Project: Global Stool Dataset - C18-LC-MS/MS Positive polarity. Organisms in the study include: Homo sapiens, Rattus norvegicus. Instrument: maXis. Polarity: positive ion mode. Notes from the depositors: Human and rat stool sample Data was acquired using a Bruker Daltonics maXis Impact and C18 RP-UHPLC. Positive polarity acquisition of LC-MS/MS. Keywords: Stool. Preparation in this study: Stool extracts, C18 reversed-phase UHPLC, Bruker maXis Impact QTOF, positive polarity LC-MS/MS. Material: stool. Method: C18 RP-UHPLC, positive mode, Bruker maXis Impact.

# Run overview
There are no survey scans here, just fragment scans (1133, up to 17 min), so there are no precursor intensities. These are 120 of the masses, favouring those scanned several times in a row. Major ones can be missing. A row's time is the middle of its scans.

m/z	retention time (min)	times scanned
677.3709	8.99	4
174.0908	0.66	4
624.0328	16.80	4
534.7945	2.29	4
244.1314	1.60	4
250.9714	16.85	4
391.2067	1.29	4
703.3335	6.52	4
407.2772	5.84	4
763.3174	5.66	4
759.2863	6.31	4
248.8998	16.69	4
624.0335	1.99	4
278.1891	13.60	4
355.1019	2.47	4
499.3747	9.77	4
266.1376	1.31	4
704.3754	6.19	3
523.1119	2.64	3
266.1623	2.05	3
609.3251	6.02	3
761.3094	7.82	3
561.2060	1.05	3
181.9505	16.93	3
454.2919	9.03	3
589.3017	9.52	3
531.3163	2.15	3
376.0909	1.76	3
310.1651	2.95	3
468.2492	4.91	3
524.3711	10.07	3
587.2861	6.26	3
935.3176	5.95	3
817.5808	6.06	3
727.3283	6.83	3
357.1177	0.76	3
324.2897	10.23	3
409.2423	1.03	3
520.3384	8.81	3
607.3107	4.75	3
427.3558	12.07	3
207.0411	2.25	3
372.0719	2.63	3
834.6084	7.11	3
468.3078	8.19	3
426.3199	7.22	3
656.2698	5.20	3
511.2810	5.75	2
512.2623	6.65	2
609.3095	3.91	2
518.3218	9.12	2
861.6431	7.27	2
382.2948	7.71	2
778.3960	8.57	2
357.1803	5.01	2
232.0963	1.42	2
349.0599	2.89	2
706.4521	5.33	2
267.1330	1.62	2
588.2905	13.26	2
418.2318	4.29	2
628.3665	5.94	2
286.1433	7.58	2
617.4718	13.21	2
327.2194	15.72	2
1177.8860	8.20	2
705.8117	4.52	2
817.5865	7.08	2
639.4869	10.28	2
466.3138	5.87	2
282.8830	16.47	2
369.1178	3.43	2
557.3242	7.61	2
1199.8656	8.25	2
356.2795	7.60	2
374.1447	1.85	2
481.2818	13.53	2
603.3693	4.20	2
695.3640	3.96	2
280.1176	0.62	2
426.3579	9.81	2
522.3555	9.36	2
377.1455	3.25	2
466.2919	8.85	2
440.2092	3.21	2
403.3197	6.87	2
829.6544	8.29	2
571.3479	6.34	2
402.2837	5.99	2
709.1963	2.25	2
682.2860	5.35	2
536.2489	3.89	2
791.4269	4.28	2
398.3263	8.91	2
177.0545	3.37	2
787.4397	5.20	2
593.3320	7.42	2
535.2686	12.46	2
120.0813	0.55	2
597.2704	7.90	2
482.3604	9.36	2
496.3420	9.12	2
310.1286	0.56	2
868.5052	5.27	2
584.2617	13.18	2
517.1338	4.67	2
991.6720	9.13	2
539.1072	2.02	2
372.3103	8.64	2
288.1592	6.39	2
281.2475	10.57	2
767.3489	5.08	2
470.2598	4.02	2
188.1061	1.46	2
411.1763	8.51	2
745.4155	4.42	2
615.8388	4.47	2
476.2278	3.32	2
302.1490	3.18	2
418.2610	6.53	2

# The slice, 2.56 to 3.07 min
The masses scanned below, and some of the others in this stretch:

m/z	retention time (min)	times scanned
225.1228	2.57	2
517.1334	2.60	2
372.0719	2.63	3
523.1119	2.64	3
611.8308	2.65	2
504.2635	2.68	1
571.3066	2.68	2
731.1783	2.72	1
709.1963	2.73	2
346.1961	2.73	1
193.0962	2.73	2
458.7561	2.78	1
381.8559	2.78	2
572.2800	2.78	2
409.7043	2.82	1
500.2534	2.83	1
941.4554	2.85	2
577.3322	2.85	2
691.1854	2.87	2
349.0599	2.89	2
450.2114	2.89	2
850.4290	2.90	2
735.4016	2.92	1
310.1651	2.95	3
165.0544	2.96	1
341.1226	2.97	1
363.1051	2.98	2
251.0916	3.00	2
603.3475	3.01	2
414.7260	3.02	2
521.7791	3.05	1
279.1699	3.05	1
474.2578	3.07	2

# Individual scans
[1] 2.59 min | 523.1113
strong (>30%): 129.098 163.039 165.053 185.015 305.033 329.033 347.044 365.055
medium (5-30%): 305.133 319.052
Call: Unassigned.

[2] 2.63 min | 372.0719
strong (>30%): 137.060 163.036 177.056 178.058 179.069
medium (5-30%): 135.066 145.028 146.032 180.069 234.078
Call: Low-mass fragments fit 137.060 C8H9O2+.

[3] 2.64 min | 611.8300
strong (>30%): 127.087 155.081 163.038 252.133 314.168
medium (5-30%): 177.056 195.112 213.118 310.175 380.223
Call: Low-mass fragments fit 127.087 C6H11N2O+.

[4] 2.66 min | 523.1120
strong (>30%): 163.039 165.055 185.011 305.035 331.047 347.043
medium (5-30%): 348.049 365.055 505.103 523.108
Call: Formula candidates: C21H23N4O10S+ 0.10.

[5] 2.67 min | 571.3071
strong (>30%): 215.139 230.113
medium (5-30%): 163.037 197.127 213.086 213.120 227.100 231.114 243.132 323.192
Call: Likely formula C25H42N6O9 ([M+H]+, ion C25H43N6O9+). This scan alone may not settle the call. (p = 0.90).
Candidates for C25H42N6O9 [M+H]+, with the chance of each: CCC(C)C(NC(=O)C(N)CCC(=O)O)C(=O)NC(C(=O)N1CCCC1C(=O)NC(CC(N)=O)C(=O)O)C(C)C (40%); not listed (60%)
Assigned peaks: 163.037 C7H5N3O2+•; 197.127 C10H17N2O2+; 213.086 C9H13N2O4+; 213.120 C5H17N4O5+; 215.139 C10H19N2O3+; 230.113 C9H16N3O4+; 323.192 C12H27N4O6+

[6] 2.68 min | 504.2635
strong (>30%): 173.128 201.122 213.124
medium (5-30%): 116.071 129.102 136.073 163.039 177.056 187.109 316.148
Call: Low-mass fragments fit 116.071 C5H10NO2+.

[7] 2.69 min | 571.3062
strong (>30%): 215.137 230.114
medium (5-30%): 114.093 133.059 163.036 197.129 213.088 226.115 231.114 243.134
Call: Likely formula C25H42N6O9 ([M+H]+, ion C25H43N6O9+). This scan alone may not settle the call. (p = 0.83).
Candidates for C25H42N6O9 [M+H]+, with the chance of each: CCC(C)C(NC(=O)C(N)CCC(=O)O)C(=O)NC(C(=O)N1CCCC1C(=O)NC(CC(N)=O)C(=O)O)C(C)C (40%); not listed (60%)
Assigned peaks: 213.088 C10H9N6+; 226.115 C5H16N5O5+

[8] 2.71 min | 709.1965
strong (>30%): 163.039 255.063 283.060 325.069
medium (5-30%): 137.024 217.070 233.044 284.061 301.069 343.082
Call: Likely formula C32H36O18 ([M+H]+, ion C32H37O18+). (p = 0.82).
Assigned peaks: 137.024 C7H5O3+; 163.039 C9H7O3+; 217.070 C9H13O6+; 233.044 C12H9O5+; 283.060 C16H11O5+; 301.069 C16H13O6+; 325.069 C18H13O6+; 343.082 C18H15O7+

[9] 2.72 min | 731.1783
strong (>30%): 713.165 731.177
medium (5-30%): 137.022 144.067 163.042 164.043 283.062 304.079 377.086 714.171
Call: Comes out with scan 8, and together they fit one molecule, C32H36O18, as [M+H]+ there and [M+Na]+ here. That would make the ion C32H36NaO18+.
Assigned peaks: 137.022 C7H5O3+; 283.062 C7H16NaO10+; 304.079 C12H16O9+•; 377.086 C18H17O9+; 713.165 C32H34NaO17+ loss of H2O; 714.171 C32H35NaO17+•; 731.177 precursor

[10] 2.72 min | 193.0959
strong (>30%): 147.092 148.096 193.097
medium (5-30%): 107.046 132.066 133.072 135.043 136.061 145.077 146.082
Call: Likely formula C10H12N2O2 ([M+H]+, ion C10H13N2O2+). This scan alone may not settle the call. (p = 0.71).
Assigned peaks: 135.043 C8H7O2+ loss of C2H6N2; 147.092 C9H11N2+ loss of CH2O2; 193.097 precursor

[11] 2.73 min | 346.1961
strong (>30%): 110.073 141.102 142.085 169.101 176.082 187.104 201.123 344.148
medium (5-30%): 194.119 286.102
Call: Tentative composition C15H28N3O6+. This scan alone may not settle the call. (p = 0.70).
Candidates for C15H27N3O6 [M+H]+, with the chance of each: Val-Asp-Ile, CCC(C)C(NC(=O)C(CC(=O)O)NC(=O)C(N)C(C)C)C(=O)O (10%); Asp-Val-Leu, CC(C)CC(NC(=O)C(NC(=O)C(N)CC(=O)O)C(C)C)C(=O)O (4%); Leu-Asp-Val, CC(C)CC(N)C(=O)NC(CC(=O)O)C(=O)NC(C(=O)O)C(C)C (3%); not listed (83%)
Assigned peaks: 141.102 C7H13N2O+; 142.085 C7H12NO2+; 169.101 C13H13+; 176.082 C9H10N3O+; 201.123 C9H17N2O3+ loss of C6H11NO3

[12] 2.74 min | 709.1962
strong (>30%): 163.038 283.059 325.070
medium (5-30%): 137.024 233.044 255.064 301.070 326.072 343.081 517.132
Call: Likely formula C32H36O18 ([M+H]+, ion C32H37O18+). (p = 0.83).
Assigned peaks: 137.024 C7H5O3+; 163.038 C9H7O3+; 233.044 C12H9O5+; 255.064 C15H11O4+; 283.059 C16H11O5+; 301.070 C16H13O6+; 325.070 C18H13O6+; 343.081 C18H15O7+; 517.132 C25H25O12+ loss of C7H12O6

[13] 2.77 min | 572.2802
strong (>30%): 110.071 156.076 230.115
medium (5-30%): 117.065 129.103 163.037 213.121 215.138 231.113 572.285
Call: Low-mass fragments fit 156.076 C6H10N3O2+, 129.103 C6H13N2O+, 117.065 C4H9N2O2+.

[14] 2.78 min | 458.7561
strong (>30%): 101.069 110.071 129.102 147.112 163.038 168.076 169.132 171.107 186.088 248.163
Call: Low-mass fragments fit 147.112 C6H15N2O2+, 110.071 C5H8N3+. Possible markers: 110.071 (histidine immonium).

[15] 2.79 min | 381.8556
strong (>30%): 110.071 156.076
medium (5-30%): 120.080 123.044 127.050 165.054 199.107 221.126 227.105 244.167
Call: Low-mass fragments fit 156.076 C6H10N3O2+, 127.050 C5H7N2O2+, 120.080 C8H10N+. Possible markers: 120.080 (phenylalanine immonium).

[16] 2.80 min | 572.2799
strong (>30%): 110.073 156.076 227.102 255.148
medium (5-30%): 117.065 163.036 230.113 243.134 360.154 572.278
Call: Low-mass fragments fit 156.076 C6H10N3O2+, 117.065 C4H9N2O2+.

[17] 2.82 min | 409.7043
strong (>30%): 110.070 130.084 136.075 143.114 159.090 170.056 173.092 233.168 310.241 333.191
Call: Low-mass fragments fit 110.070 C5H8N3+. Possible markers: 110.070 (histidine immonium).

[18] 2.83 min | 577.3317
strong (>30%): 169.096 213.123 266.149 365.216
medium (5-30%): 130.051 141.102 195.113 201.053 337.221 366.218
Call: Low-mass fragments fit 141.102 C7H13N2O+.

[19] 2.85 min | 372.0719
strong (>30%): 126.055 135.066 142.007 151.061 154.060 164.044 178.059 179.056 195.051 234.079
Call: Low-mass fragments fit 126.055 C6H8NO2+.

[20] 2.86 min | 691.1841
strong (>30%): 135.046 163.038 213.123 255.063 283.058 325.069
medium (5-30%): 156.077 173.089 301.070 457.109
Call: Not annotated.

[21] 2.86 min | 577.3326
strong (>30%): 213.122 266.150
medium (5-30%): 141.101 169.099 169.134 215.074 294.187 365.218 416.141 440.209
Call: Low-mass fragments fit 169.134 C9H17N2O+.

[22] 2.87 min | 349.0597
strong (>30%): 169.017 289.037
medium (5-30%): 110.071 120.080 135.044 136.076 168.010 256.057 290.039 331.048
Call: Tentative composition C14H13N4O5S+. (p = 0.57).
Assigned peaks: 110.071 C5H8N3+; 120.080 C8H10N+; 135.044 C8H7O2+; 168.010 C7H6NO2S+ loss of C7H7N3O3; 169.017 C5H5N4OS+ loss of C9H8O4; 256.057 C12H8N4O3+•; 289.037 C12H9N4O3S+ loss of C2H4O2; 331.048 C14H11N4O4S+ loss of H2O

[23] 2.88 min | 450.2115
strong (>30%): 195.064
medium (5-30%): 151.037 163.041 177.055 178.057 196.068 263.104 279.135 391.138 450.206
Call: Tentative composition C23H32NO8+. (p = 0.53).
Assigned peaks: 195.064 C10H11O4+; 391.138 C20H23O8+ loss of C3H9N; 450.206 precursor

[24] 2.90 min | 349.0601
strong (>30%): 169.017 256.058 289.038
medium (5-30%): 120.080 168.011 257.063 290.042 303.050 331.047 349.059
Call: Likely formula C14H12N4O5S ([M+H]+, ion C14H13N4O5S+). (p = 0.78).
Assigned peaks: 120.080 C8H10N+; 168.011 C7H6NO2S+ loss of C7H7N3O3; 256.058 C12H8N4O3+•; 289.038 C12H9N4O3S+ loss of C2H4O2; 331.047 C14H11N4O4S+ loss of H2O; 349.059 precursor

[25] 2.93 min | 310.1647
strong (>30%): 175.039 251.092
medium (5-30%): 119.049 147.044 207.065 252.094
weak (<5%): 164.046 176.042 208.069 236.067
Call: C16H24NO5, seen as [M]+. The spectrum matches Sinapine, COc1cc(C=CC(=O)OCC[N+](C)(C)C)cc(OC)c1O (MSI level 2). A positional isomer or stereoisomer could give the same spectrum.
Assigned peaks: 119.049 C8H7O+ loss of C8H17NO4; 147.044 C9H7O2+ coumaroyl acylium; 207.065 C11H11O4+ (*C(=O)C=Cc1cc(OC)c(O)c(OC)c1); 251.092 C13H15O5+ (*CCOC(=O)C=Cc1cc(OC)c(O)c(OC)c1)

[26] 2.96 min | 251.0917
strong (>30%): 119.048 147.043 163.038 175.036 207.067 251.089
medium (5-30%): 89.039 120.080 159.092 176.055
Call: Neutral losses: C6H10O5 to 89.039. Low-mass fragments fit 120.080 C8H10N+, 89.039 C7H5+. Possible markers: 120.080 (phenylalanine immonium).

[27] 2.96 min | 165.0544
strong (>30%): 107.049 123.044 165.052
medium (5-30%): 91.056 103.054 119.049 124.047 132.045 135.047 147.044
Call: Neutral losses: H2O to 147.044, C2H2O to 123.044, CH2O2 to 119.049. Formula candidates: C9H9O3+ 0.92. The first would be C9H8O3 as [M+H]+. Under C9H9O3+: peaks explained: 147.044 C9H7O2+, 123.044 C7H7O2+, 119.049 C8H7O+, 107.049 C7H7O+, 103.054 C8H7+. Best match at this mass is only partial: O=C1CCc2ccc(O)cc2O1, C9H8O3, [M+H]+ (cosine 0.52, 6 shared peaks).

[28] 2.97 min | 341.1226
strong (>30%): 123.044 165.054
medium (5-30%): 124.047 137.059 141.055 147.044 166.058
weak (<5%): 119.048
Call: Likely formula C16H20O8 ([M+H]+, ion C16H21O8+). (p = 0.88).
Assigned peaks: 123.044 C7H7O2+; 137.059 C8H9O2+; 141.055 C7H9O3+; 147.044 C9H7O2+ loss of C7H14O6; 165.054 C9H9O3+ loss of C7H12O5

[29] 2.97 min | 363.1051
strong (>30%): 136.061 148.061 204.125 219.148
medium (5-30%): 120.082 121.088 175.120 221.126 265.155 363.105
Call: Elutes with scan 28, and together they fit one molecule, C16H20O8, as [M+H]+ there and [M+Na]+ here. That would make the ion C16H20NaO8+.

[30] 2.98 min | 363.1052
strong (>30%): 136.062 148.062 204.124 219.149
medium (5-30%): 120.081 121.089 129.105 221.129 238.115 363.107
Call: Comes out with scan 28, and the two masses fit one molecule, C16H20O8, as [M+H]+ there and [M+Na]+ here. So this ion is probably C16H20NaO8+.

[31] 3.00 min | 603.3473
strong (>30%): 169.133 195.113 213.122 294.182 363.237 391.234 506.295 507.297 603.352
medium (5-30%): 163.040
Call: Unknown.

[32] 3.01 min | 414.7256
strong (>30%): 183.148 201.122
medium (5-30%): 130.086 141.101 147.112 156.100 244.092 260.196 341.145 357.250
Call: Low-mass fragments fit 147.112 C6H15N2O2+.

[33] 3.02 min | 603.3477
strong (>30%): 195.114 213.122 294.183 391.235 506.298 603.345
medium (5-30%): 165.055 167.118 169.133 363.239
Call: Low-mass fragments fit 169.133 C9H17N2O+.

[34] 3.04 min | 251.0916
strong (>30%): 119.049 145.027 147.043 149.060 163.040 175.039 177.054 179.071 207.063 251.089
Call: Ion formula C13H15O5+; adduct and structure open.

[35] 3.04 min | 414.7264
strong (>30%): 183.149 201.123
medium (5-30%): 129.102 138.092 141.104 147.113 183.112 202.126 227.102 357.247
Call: Unassigned.

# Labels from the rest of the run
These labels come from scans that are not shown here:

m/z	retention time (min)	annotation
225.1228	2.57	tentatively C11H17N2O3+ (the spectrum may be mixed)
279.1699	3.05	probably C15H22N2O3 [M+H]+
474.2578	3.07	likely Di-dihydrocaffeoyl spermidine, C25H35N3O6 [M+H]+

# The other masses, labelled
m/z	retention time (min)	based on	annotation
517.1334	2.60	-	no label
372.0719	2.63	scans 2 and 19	no label
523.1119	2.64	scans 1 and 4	no label
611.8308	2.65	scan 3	no label
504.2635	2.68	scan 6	no label
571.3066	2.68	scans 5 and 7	probably C25H42N6O9 [M+H]+
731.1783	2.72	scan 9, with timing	probably [M+Na]+ of the molecule that gives 709.1963 (C32H36O18)
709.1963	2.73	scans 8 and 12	probably C32H36O18 [M+H]+
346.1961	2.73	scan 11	tentatively C15H28N3O6+
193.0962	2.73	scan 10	probably C10H12N2O2 [M+H]+
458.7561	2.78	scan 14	no label
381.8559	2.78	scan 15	no label
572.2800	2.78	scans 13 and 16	no label
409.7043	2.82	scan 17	no label
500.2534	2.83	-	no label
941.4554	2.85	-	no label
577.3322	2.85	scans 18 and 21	no label
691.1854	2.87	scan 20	no label
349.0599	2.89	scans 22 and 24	probably C14H12N4O5S [M+H]+
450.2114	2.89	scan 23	tentatively C23H32NO8+
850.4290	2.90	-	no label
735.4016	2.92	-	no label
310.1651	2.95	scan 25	putatively Sinapine, C16H24NO5 [M]+
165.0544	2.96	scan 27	no label
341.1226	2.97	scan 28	probably C16H20O8 [M+H]+
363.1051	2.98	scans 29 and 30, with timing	probably [M+Na]+ of the molecule that gives 341.1226 (C16H20O8)
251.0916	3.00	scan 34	probably C13H15O5+
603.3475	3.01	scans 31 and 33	no label
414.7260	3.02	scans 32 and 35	no label
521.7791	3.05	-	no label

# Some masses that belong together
- At 2.73 min, 2 masses probably come from one molecule, C32H36O18: 709.1963 [M+H]+ and 731.1783 [M+Na]+.
- At 2.97 min, 2 masses probably come from one molecule, C16H20O8: 341.1226 [M+H]+ and 363.1051 [M+Na]+.